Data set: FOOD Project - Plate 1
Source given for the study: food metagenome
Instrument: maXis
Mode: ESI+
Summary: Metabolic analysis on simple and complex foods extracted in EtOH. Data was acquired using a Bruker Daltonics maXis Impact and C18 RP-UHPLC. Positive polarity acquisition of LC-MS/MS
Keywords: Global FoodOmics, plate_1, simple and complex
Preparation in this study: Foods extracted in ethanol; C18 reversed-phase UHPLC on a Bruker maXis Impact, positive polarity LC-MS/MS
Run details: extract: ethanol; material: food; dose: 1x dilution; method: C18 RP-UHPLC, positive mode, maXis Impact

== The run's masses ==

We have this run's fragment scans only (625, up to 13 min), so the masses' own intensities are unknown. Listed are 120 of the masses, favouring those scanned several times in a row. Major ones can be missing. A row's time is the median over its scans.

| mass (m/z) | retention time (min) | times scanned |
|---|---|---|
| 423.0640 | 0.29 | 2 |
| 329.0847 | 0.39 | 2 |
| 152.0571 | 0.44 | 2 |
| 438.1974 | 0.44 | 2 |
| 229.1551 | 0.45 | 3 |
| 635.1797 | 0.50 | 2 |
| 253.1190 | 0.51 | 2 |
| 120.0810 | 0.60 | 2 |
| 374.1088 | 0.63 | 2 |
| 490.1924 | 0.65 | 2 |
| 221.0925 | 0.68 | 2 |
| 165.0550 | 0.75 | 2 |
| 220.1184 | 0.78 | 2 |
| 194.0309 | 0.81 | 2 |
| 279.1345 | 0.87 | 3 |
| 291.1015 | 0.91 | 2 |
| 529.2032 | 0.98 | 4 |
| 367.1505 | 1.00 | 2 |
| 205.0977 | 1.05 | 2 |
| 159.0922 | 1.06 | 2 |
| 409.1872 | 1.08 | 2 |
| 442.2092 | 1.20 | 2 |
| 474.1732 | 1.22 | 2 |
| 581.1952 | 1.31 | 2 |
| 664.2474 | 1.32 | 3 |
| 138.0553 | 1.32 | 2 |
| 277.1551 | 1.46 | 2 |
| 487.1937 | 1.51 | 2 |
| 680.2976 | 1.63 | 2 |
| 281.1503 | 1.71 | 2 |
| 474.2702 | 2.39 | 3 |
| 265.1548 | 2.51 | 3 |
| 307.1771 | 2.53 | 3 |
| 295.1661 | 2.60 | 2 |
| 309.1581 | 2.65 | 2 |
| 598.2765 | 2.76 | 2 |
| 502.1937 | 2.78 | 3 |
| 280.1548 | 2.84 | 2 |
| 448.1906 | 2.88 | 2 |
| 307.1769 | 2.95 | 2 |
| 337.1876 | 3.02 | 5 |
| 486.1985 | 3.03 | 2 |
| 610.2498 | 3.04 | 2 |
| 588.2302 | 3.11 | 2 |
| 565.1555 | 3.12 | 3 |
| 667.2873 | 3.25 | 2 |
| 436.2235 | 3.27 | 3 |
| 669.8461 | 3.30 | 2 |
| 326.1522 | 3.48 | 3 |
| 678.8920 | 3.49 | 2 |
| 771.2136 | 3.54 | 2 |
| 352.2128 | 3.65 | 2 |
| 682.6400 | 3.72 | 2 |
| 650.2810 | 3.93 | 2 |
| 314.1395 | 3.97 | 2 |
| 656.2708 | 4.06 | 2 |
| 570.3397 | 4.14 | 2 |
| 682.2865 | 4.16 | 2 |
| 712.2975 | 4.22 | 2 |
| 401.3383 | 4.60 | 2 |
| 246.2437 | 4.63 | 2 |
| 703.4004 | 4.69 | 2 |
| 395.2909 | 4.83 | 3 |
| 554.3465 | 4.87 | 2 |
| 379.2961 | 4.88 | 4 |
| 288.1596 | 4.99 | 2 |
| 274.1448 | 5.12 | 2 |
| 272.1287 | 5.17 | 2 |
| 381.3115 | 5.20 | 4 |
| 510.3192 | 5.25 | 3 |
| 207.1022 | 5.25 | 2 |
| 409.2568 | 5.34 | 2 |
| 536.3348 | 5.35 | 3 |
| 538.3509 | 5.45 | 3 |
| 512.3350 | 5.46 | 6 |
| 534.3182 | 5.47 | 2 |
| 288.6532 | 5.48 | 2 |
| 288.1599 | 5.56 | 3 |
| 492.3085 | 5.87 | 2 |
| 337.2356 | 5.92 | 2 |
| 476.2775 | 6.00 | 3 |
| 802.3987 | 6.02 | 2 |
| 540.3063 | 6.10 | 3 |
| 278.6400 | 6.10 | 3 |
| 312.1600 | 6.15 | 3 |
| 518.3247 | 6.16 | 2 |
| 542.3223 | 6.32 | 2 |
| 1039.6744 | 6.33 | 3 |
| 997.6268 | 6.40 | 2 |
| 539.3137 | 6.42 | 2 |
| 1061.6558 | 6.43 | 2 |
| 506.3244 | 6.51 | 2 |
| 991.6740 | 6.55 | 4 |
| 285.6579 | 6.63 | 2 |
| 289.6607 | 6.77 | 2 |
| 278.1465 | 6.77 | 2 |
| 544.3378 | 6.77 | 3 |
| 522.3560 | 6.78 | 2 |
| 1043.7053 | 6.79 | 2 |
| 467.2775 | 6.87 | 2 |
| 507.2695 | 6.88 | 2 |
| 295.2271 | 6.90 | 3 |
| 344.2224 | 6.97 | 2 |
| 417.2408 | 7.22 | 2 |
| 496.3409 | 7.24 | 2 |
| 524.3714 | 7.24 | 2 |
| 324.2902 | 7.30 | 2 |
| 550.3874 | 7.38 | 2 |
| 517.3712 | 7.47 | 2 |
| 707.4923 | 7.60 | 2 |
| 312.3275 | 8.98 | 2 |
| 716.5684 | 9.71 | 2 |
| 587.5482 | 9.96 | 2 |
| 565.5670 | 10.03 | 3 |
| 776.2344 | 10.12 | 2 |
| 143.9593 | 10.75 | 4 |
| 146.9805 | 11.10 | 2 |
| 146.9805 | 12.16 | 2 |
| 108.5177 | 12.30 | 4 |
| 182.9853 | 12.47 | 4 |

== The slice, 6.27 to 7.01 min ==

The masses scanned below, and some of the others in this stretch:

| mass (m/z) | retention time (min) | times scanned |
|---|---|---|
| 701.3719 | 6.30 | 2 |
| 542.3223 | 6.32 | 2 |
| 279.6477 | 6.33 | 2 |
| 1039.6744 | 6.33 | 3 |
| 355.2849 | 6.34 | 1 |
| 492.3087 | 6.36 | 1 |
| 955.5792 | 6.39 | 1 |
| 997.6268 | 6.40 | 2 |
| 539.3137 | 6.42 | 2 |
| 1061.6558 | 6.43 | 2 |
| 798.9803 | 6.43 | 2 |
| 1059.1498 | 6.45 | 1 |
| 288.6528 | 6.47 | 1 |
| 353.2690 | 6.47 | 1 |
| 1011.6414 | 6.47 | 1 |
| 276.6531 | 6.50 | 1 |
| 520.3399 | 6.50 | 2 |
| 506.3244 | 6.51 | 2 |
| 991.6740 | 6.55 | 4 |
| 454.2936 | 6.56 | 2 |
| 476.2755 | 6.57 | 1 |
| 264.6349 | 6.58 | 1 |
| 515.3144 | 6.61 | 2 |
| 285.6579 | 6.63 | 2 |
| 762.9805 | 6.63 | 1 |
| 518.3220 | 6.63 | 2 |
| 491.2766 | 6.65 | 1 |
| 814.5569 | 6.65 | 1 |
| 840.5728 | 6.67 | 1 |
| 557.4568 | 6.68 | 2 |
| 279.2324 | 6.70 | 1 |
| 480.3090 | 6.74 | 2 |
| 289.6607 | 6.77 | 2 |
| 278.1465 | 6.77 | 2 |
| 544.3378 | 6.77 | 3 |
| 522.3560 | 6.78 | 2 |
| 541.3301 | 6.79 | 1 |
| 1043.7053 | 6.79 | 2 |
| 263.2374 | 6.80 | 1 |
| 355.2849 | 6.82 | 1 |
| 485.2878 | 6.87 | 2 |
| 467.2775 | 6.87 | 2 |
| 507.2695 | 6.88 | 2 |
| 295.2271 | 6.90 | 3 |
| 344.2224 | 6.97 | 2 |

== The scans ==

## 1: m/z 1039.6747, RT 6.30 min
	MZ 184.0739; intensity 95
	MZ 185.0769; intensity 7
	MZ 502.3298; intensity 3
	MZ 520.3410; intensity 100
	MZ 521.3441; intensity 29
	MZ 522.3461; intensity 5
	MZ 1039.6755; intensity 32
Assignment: Best ion formula, uncertain: C52H101N2O14P2+. Some main peaks are unassigned, so the spectrum may be mixed.

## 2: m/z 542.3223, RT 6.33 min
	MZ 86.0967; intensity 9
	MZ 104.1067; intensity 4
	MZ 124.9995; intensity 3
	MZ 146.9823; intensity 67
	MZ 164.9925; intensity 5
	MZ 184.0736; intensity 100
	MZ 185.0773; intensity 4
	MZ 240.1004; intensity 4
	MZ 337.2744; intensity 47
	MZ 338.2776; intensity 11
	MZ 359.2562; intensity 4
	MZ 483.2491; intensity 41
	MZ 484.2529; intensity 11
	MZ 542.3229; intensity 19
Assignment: Best ion formula, uncertain: C26H50NNaO7P+. Class: Glycerophospholipids.
Peak formulas, by exact mass:
- 86.0967 = C5H12N+
- 104.1067 = C5H14NO+
- 146.9823 = C2H5NaO4P+
- 164.9925 = C2H7NaO5P+
- 337.2744 = C21H37O3+
- 359.2562 = C21H36NaO3+ loss of C5H14NO4P
- 483.2491 = C23H41NaO7P+ loss of C3H9N
- 542.3229 = precursor

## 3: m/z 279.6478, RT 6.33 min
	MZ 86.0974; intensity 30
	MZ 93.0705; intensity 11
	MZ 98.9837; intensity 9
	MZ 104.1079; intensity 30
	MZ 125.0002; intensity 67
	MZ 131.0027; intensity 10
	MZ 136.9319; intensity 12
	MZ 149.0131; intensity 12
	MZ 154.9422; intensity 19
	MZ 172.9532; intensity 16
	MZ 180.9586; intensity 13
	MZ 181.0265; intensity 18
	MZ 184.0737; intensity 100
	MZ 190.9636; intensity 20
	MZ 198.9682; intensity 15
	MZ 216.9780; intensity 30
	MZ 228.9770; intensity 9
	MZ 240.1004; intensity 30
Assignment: Not annotated.

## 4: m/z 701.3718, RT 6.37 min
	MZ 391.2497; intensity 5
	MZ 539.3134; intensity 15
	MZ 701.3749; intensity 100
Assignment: Best ion formula, uncertain: C33H58NaO14+. This scan alone may not settle the call.

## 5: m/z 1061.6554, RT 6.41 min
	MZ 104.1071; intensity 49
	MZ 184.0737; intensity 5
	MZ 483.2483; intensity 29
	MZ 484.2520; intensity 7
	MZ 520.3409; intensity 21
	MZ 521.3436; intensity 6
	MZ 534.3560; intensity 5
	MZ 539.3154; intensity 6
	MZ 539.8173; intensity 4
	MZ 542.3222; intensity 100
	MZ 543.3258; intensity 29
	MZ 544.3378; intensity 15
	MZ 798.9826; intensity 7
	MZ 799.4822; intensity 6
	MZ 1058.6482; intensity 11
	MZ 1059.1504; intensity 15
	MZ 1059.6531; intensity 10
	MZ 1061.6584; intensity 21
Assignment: Best ion formula, uncertain: C52H100N2NaO14P2+. Some main peaks are unassigned, so the spectrum may be mixed.

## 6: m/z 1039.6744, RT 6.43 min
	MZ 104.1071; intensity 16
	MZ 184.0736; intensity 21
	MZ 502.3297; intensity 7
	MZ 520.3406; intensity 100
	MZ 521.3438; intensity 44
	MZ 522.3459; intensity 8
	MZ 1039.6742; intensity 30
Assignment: Best ion formula, uncertain: C52H101N2O14P2+. Some main peaks are unassigned, so the spectrum may be mixed.

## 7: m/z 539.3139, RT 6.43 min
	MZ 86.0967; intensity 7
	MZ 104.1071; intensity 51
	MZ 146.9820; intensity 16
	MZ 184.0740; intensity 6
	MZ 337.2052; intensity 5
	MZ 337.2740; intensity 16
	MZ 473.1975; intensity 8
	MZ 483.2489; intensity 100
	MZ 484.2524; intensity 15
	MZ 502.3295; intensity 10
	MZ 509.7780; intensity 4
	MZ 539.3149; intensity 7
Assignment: Low-mass fragments fit 104.1071 C5H14NO+, 86.0967 C5H12N+. Often a marker: 104.1071 (choline); isomers are possible.

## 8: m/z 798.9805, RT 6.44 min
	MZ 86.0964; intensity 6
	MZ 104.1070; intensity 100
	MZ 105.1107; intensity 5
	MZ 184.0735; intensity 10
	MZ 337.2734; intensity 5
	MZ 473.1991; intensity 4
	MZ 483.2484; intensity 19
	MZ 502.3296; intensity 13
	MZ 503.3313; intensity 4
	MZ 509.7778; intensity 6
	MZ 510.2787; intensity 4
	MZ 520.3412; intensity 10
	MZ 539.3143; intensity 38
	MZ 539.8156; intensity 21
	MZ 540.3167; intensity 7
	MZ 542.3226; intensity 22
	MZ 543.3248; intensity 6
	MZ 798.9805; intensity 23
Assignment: Low-mass fragments fit 104.1070 C5H14NO+, 86.0964 C5H12N+. Often a marker: 104.1070 (choline); isomers are possible.

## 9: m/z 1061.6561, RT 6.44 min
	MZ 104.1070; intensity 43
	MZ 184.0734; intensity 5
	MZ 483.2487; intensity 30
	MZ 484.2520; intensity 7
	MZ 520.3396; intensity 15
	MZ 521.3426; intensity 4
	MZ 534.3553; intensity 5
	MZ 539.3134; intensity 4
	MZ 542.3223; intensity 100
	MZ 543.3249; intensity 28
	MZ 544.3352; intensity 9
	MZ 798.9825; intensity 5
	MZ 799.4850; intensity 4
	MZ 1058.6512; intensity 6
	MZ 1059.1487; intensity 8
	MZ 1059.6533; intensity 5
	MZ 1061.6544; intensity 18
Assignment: Best ion formula, uncertain: C52H100N2NaO14P2+. Some main peaks are unassigned, so the spectrum may be mixed.

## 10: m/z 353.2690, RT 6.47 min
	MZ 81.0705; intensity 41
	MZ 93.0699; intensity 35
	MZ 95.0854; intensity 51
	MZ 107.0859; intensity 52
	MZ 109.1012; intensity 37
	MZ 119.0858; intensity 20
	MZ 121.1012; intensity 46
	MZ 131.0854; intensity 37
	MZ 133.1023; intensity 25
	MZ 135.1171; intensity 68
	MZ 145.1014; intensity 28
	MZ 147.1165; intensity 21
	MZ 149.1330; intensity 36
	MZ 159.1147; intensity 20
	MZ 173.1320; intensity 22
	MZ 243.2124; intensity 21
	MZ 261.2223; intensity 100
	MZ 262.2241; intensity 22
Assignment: Tentatively the lipid MG 18:3 (C21H36O4, [M+H]+).
Peak formulas, by exact mass:
- 81.0705 = C6H9+
- 93.0699 = C7H9+
- 95.0854 = C7H11+
- 107.0859 = C8H11+
- 109.1012 = C8H13+
- 119.0858 = C9H11+
- 121.1012 = C9H13+
- 131.0854 = C10H11+
- 133.1023 = C10H13+
- 135.1171 = C10H15+
- 145.1014 = C11H13+
- 147.1165 = C11H15+
- 149.1330 = C11H17+
- 173.1320 = C13H17+
- 261.2223 = C18H29O+ loss of C3H8O3

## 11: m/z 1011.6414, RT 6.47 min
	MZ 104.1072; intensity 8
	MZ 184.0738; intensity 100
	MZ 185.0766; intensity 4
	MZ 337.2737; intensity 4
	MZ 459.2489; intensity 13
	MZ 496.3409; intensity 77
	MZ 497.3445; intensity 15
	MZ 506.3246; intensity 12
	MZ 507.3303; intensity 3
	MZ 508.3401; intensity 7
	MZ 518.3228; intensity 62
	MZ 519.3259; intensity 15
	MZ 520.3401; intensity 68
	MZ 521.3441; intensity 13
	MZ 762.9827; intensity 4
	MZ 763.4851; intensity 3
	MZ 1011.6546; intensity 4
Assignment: Ion C50H97N2O14P2+, likely [2M+H]+ of C25H48NO7P; structure open. Class: Glycerophospholipids. Another ion of the same compound would help confirm this.
Peak formulas, by exact mass:
- 104.1072 = C5H14NO+
- 184.0738 = C5H15NO4P+
- 337.2737 = C21H37O3+
- 506.3246 = C25H49NO7P+
- 508.3401 = C25H51NO7P+
- 1011.6546 = precursor

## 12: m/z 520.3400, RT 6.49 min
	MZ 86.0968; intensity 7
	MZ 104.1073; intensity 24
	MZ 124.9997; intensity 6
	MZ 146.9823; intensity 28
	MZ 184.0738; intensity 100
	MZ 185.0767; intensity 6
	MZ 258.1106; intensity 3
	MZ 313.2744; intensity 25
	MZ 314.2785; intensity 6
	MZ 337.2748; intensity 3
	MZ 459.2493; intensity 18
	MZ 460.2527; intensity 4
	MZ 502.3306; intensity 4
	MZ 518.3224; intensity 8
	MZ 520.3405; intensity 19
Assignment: Tentatively the lipid LPC 18:2 (C26H50NO7P, [M+H]+).
Peak formulas, by exact mass:
- 86.0968 = C5H12N+
- 104.1073 = C5H14NO+
- 124.9997 = C2H6O4P+
- 184.0738 = C5H15NO4P+
- 313.2744 = C19H37O3+
- 502.3306 = C26H49NO6P+ loss of H2O
- 520.3405 = precursor

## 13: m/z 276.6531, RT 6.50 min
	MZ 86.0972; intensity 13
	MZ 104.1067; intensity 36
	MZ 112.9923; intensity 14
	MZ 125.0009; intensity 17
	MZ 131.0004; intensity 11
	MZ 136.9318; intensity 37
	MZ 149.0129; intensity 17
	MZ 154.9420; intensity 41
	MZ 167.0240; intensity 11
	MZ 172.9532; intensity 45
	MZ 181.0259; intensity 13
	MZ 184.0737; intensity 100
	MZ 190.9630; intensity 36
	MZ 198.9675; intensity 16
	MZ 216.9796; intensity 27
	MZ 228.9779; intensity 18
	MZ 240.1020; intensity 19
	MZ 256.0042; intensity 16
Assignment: Unassigned.

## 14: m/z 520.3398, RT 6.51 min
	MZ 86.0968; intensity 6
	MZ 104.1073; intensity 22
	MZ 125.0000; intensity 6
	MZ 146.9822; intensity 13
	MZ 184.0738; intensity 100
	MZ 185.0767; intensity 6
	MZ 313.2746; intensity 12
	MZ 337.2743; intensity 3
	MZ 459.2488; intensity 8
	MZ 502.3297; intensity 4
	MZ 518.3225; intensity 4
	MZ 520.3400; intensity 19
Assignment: Tentatively the lipid LPC 18:2 (C26H50NO7P, [M+H]+).
Peak formulas, by exact mass:
- 86.0968 = C5H12N+
- 104.1073 = C5H14NO+
- 125.0000 = C2H6O4P+
- 184.0738 = C5H15NO4P+
- 313.2746 = C19H37O3+
- 520.3400 = precursor

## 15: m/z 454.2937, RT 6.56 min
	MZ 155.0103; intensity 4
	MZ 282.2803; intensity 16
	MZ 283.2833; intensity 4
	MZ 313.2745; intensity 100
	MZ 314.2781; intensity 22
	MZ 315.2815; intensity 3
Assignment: Lipid: LPE 16:0 (C21H44NO7P, [M+H]+).
Peak formulas, by exact mass:
- 155.0103 = C3H8O5P+
- 282.2803 = C18H36NO+ loss of C3H9O6P
- 313.2745 = C19H37O3+ loss of C2H8NO4P

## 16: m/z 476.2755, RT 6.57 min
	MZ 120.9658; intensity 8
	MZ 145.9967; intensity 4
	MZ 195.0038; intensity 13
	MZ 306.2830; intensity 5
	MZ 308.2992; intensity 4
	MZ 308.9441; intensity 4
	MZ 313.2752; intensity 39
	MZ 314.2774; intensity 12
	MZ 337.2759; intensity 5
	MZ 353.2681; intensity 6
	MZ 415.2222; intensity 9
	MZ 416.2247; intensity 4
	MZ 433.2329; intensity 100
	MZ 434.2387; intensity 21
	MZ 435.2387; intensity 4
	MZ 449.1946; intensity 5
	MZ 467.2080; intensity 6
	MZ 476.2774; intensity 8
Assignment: Elutes with scan 15, and together they fit one molecule, C21H44NO7P, as [M+H]+ there and [M+Na]+ here. Tentatively the lipid LPE 16:0 (C21H44NO7P, [M+Na]+). This scan alone may not settle the call.
Peak formulas, by exact mass:
- 195.0038 = C3H9NaO6P+
- 313.2752 = C19H37O3+ loss of C2H7NNaO4P
- 353.2681 = C19H38NaO4+ loss of C2H6NO3P
- 415.2222 = C19H37NaO6P+ loss of C2H7NO
- 433.2329 = C19H39NaO7P+ loss of C2H5N
- 476.2774 = precursor

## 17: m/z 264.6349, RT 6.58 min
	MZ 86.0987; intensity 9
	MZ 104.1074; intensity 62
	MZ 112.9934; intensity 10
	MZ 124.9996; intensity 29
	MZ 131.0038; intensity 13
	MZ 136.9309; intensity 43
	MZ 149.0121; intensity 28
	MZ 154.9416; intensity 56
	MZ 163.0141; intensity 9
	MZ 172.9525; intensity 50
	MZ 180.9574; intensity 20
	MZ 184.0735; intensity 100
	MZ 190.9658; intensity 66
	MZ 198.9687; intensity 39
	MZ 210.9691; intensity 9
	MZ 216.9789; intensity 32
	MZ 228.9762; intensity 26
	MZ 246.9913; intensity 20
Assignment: Likely inorganic or metal-containing ion. This scan alone may not settle the call.

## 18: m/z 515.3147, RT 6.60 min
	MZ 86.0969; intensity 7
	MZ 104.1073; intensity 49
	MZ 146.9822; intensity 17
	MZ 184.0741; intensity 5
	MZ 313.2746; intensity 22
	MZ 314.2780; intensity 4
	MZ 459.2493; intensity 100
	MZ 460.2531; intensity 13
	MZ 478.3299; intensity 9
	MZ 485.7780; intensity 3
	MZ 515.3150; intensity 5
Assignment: Low-mass fragments fit 104.1073 C5H14NO+, 86.0969 C5H12N+. Often a marker: 104.1073 (choline); isomers are possible.

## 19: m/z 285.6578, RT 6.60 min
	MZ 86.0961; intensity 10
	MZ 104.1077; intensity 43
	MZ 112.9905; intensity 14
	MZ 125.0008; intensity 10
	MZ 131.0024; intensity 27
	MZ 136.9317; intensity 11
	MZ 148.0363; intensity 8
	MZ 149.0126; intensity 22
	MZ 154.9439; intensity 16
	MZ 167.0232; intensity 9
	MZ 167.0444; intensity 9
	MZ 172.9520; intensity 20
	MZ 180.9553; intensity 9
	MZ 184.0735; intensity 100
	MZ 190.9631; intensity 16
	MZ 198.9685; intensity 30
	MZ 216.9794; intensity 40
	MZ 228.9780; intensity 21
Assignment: No annotation.

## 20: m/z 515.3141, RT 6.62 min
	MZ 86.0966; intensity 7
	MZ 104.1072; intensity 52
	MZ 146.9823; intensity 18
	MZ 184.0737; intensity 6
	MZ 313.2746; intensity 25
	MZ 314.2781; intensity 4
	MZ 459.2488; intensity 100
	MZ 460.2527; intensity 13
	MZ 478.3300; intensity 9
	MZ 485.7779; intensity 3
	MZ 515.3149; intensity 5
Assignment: Low-mass fragments fit 104.1072 C5H14NO+, 86.0966 C5H12N+. Often a marker: 104.1072 (choline); isomers are possible.

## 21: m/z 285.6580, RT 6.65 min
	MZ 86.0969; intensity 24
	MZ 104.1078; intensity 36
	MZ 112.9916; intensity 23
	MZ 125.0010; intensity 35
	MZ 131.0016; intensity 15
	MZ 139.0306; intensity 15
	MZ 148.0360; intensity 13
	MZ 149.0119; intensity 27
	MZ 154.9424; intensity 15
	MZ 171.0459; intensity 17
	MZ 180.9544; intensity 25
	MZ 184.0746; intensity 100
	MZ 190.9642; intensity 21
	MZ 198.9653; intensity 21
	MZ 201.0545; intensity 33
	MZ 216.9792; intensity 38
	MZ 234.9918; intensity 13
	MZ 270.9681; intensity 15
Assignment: No confident match or formula.

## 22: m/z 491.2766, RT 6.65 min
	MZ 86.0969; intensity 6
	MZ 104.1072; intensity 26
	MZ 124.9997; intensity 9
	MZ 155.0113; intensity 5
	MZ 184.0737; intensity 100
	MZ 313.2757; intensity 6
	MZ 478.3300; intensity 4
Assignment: Low-mass fragments fit 104.1072 C5H14NO+, 86.0969 C5H12N+. Often a marker: 104.1072 (choline); isomers are possible.

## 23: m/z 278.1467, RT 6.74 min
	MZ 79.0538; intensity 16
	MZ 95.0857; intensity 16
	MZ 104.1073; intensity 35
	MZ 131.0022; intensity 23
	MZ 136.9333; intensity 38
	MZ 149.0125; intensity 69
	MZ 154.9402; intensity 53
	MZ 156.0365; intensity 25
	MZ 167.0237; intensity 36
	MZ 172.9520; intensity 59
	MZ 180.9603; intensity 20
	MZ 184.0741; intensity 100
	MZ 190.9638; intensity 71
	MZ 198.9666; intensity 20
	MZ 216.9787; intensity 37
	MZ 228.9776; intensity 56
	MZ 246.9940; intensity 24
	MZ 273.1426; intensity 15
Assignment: Low-mass fragments fit 104.1073 C5H14NO+, 95.0857 C7H11+, 79.0538 C6H7+. Often a marker: 104.1073 (choline); isomers are possible.

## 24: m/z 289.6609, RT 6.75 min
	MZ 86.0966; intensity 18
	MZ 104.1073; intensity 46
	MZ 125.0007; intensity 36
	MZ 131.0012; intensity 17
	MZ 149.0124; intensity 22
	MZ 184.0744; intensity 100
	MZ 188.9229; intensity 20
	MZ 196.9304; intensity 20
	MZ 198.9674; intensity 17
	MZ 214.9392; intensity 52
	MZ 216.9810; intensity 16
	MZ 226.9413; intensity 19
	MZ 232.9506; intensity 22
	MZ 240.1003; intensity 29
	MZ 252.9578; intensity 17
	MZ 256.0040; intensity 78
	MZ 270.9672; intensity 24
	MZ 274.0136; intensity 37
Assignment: Low-mass fragments fit 86.0966 C5H12N+.

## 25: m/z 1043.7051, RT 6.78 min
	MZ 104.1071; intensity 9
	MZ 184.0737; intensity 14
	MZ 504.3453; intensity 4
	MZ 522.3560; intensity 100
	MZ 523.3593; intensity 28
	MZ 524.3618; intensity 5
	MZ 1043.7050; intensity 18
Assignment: The ion is C52H105N2O14P2+. Some main peaks are unassigned, so the spectrum may be mixed.

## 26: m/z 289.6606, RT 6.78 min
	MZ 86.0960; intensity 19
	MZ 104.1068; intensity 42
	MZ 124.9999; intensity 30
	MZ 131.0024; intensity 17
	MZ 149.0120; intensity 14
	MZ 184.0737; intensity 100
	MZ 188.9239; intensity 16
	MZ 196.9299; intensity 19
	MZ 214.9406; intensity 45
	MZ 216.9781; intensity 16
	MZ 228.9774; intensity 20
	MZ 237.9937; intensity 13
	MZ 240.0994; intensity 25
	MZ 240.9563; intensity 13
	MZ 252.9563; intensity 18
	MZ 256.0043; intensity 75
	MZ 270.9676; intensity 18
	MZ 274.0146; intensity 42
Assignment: Low-mass fragments fit 86.0960 C5H12N+.

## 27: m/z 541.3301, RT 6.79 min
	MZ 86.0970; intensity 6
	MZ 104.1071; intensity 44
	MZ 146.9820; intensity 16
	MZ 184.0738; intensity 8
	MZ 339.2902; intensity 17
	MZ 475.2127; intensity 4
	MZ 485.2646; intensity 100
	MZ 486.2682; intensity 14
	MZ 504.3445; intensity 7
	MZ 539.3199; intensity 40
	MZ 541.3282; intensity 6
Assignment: Low-mass fragments fit 104.1071 C5H14NO+, 86.0970 C5H12N+. Often a marker: 104.1071 (choline); isomers are possible.

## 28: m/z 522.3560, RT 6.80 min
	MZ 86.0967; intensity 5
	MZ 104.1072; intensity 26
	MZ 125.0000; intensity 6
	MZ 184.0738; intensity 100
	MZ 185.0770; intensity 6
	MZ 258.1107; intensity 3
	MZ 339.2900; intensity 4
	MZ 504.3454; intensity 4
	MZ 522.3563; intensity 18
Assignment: Lipid: LPC 18:1 (C26H52NO7P, [M+H]+). Double-bond position and branching are not determined.
Peak formulas, by exact mass:
- 86.0967 = C5H12N+
- 104.1072 = C5H14NO+
- 125.0000 = C2H6O4P+
- 184.0738 = C5H15NO4P+
- 522.3563 = precursor

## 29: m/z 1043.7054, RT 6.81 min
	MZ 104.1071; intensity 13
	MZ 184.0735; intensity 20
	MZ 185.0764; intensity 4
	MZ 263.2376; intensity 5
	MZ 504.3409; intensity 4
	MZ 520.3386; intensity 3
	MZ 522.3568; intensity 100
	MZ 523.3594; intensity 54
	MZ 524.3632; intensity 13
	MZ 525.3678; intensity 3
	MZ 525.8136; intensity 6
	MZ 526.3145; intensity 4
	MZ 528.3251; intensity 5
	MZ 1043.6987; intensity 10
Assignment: Comes out with scan 28, and the two masses fit one molecule, C26H52NO7P, as [M+H]+ there and [2M+H]+ here. That would make the ion C52H105N2O14P2+.

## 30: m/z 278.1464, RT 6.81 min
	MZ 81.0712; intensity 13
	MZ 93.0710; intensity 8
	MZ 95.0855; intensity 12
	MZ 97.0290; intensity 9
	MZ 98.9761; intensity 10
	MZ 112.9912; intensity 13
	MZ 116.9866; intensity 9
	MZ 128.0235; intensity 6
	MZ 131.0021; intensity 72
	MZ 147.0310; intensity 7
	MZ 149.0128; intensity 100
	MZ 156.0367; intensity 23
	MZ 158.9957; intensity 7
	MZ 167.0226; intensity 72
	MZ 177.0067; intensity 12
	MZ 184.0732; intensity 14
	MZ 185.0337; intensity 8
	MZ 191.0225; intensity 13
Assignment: Low-mass fragments fit 97.0290 C5H5O2+, 95.0855 C7H11+.

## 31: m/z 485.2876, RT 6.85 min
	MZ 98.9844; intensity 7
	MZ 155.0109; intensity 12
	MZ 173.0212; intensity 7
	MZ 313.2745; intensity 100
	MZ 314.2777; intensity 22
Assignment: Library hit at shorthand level: LPG 16:0 | C22H45O9P | [M+H]+. Belongs to lysophosphatidylglycerol.
Peak formulas, by exact mass:
- 155.0109 = C3H8O5P+
- 173.0212 = C3H10O6P+
- 313.2745 = C19H37O3+ loss of C3H9O6P

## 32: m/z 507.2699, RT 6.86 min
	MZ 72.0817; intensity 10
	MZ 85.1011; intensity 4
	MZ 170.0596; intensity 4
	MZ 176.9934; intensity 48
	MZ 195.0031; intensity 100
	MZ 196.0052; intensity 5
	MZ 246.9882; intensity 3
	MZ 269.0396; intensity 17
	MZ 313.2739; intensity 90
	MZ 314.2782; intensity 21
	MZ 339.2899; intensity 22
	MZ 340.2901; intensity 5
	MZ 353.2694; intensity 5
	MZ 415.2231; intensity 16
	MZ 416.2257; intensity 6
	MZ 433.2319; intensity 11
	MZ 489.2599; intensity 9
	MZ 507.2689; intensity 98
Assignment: Elutes with scan 31, and together they fit one molecule, C22H45O9P, as [M+H]+ there and [M+Na]+ here. Likely the lipid LPG 16:0 (C22H45O9P, [M+Na]+).
Peak formulas, by exact mass:
- 176.9934 = C3H7NaO5P+
- 195.0031 = C3H9NaO6P+
- 313.2739 = C19H37O3+ loss of C3H8NaO6P
- 339.2899 = C21H39O3+
- 353.2694 = C21H37O4+
- 415.2231 = C19H37NaO6P+ loss of C3H8O3
- 433.2319 = C19H39NaO7P+ loss of C3H6O2
- 489.2599 = C22H43NaO8P+ loss of H2O
- 507.2689 = precursor

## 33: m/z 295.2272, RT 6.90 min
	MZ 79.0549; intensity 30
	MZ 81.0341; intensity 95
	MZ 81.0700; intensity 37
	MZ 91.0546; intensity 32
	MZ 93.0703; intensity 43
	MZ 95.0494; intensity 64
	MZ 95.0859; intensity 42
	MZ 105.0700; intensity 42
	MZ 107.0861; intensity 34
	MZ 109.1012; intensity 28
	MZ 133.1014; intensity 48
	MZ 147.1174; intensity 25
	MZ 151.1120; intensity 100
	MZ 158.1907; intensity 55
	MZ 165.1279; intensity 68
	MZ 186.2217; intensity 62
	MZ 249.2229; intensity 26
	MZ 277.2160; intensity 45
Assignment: Tentatively the lipid FA 18:3;O (C18H30O3, [M+H]+).
Peak formulas, by exact mass:
- 79.0549 = C6H7+
- 81.0341 = C5H5O+
- 81.0700 = C6H9+
- 91.0546 = C7H7+
- 93.0703 = C7H9+
- 95.0494 = C6H7O+
- 95.0859 = C7H11+
- 105.0700 = C8H9+ loss of C10H22O3
- 107.0861 = C8H11+ loss of C10H20O3
- 109.1012 = C8H13+ loss of C10H18O3
- 133.1014 = C10H13+ loss of C8H18O3
- 147.1174 = C11H15+ loss of C7H16O3
- 151.1120 = C10H15O+ loss of C8H16O2
- 165.1279 = C11H17O+ loss of C7H14O2
- 249.2229 = C17H29O+ loss of CH2O2
- 277.2160 = C18H29O2+ loss of H2O

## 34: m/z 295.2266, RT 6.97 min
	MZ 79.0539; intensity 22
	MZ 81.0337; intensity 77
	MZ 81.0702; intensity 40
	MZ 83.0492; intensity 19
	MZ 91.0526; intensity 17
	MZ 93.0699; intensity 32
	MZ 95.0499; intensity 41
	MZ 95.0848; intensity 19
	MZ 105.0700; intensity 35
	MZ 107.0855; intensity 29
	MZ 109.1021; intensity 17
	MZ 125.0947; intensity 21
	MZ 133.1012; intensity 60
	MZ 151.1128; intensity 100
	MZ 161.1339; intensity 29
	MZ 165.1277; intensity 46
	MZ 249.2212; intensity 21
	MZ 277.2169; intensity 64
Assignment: Likely the lipid FA 18:3;O (C18H30O3, [M+H]+).
Peak formulas, by exact mass:
- 79.0539 = C6H7+
- 81.0337 = C5H5O+
- 81.0702 = C6H9+
- 83.0492 = C5H7O+
- 93.0699 = C7H9+
- 95.0499 = C6H7O+
- 95.0848 = C7H11+
- 105.0700 = C8H9+ loss of C10H22O3
- 107.0855 = C8H11+ loss of C10H20O3
- 109.1021 = C8H13+ loss of C10H18O3
- 133.1012 = C10H13+ loss of C8H18O3
- 151.1128 = C10H15O+ loss of C8H16O2
- 165.1277 = C11H17O+ loss of C7H14O2
- 249.2212 = C17H29O+ loss of CH2O2
- 277.2169 = C18H29O2+ loss of H2O

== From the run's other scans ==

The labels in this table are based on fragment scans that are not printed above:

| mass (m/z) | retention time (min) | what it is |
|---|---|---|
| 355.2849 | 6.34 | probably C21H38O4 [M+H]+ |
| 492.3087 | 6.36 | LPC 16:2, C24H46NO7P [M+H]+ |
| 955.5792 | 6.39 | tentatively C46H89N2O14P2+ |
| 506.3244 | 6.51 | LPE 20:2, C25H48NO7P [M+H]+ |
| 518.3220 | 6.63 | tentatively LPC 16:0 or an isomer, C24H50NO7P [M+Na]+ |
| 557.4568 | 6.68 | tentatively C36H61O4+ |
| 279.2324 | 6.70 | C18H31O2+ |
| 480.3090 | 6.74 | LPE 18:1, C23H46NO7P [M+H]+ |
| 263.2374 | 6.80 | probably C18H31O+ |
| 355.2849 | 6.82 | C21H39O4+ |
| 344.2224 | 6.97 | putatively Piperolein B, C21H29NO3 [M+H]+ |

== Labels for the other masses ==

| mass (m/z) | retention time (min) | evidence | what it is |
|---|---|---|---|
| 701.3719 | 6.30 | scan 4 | tentatively C33H58NaO14+ |
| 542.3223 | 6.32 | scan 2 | tentatively C26H50NNaO7P+ |
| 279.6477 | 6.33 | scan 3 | unknown |
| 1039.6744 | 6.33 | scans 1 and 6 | tentatively C52H101N2O14P2+ (the spectrum may be mixed) |
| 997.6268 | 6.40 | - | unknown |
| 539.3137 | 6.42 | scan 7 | unknown |
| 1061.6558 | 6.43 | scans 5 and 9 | tentatively C52H100N2NaO14P2+ (the spectrum may be mixed) |
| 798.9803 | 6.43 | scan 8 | unknown |
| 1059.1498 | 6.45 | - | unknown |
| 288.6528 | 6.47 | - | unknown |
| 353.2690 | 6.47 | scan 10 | tentatively MG 18:3, C21H36O4 [M+H]+ |
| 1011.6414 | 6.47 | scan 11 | probably C25H48NO7P [2M+H]+ |
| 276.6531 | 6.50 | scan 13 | unknown |
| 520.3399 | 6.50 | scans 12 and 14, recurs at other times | tentatively LPC 18:2, C26H50NO7P [M+H]+ (perhaps background, or a peak's tail) |
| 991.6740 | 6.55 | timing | probably [2M+H]+ of the molecule that gives 518.3220 (tentatively LPC 16:0 or an isomer) |
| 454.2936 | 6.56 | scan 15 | LPE 16:0, C21H44NO7P [M+H]+ |
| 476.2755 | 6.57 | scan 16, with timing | probably [M+Na]+ of the molecule that gives 454.2936 (LPE 16:0) |
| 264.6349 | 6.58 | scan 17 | probably an inorganic or metal-containing ion |
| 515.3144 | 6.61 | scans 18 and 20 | unknown |
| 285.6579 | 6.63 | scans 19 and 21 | unknown |
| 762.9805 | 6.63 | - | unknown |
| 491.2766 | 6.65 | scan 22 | unknown |
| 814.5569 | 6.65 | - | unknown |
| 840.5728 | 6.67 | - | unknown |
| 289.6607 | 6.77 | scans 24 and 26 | unknown |
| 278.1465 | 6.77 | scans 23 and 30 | unknown |
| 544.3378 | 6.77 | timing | probably [M+Na]+ of the molecule that gives 522.3560 (LPC 18:1) |
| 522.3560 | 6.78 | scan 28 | LPC 18:1, C26H52NO7P [M+H]+ |
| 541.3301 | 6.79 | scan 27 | unknown |
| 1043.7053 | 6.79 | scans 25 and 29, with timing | probably [2M+H]+ of the molecule that gives 522.3560 (LPC 18:1) |
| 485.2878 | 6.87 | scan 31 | putatively LPG 16:0, C22H45O9P [M+H]+ |
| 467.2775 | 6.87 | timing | probably [M+H-H2O]+ of the molecule that gives 485.2878 (putatively LPG 16:0) |
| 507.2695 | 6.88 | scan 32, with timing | probably [M+Na]+ of the molecule that gives 485.2878 (putatively LPG 16:0) |
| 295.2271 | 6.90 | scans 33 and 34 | likely FA 18:3;O, C18H30O3 [M+H]+ |

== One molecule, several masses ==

- At 6.56 min, 2 masses probably come from one molecule, LPE 16:0 (C21H44NO7P): 454.2936 [M+H]+ and 476.2755 [M+Na]+.
- At 6.63 min, 2 masses probably come from one molecule, tentatively LPC 16:0 or an isomer (C24H50NO7P): 518.3220 [M+Na]+ and 991.6740 [2M+H]+.
- At 6.78 min, 3 masses probably come from one molecule, LPC 18:1 (C26H52NO7P): 522.3560 [M+H]+, 544.3378 [M+Na]+ and 1043.7053 [2M+H]+.
- At 6.87 min, 3 masses probably come from one molecule, putatively LPG 16:0 (C22H45O9P): 485.2878 [M+H]+, 507.2695 [M+Na]+ and 467.2775 [M+H-H2O]+.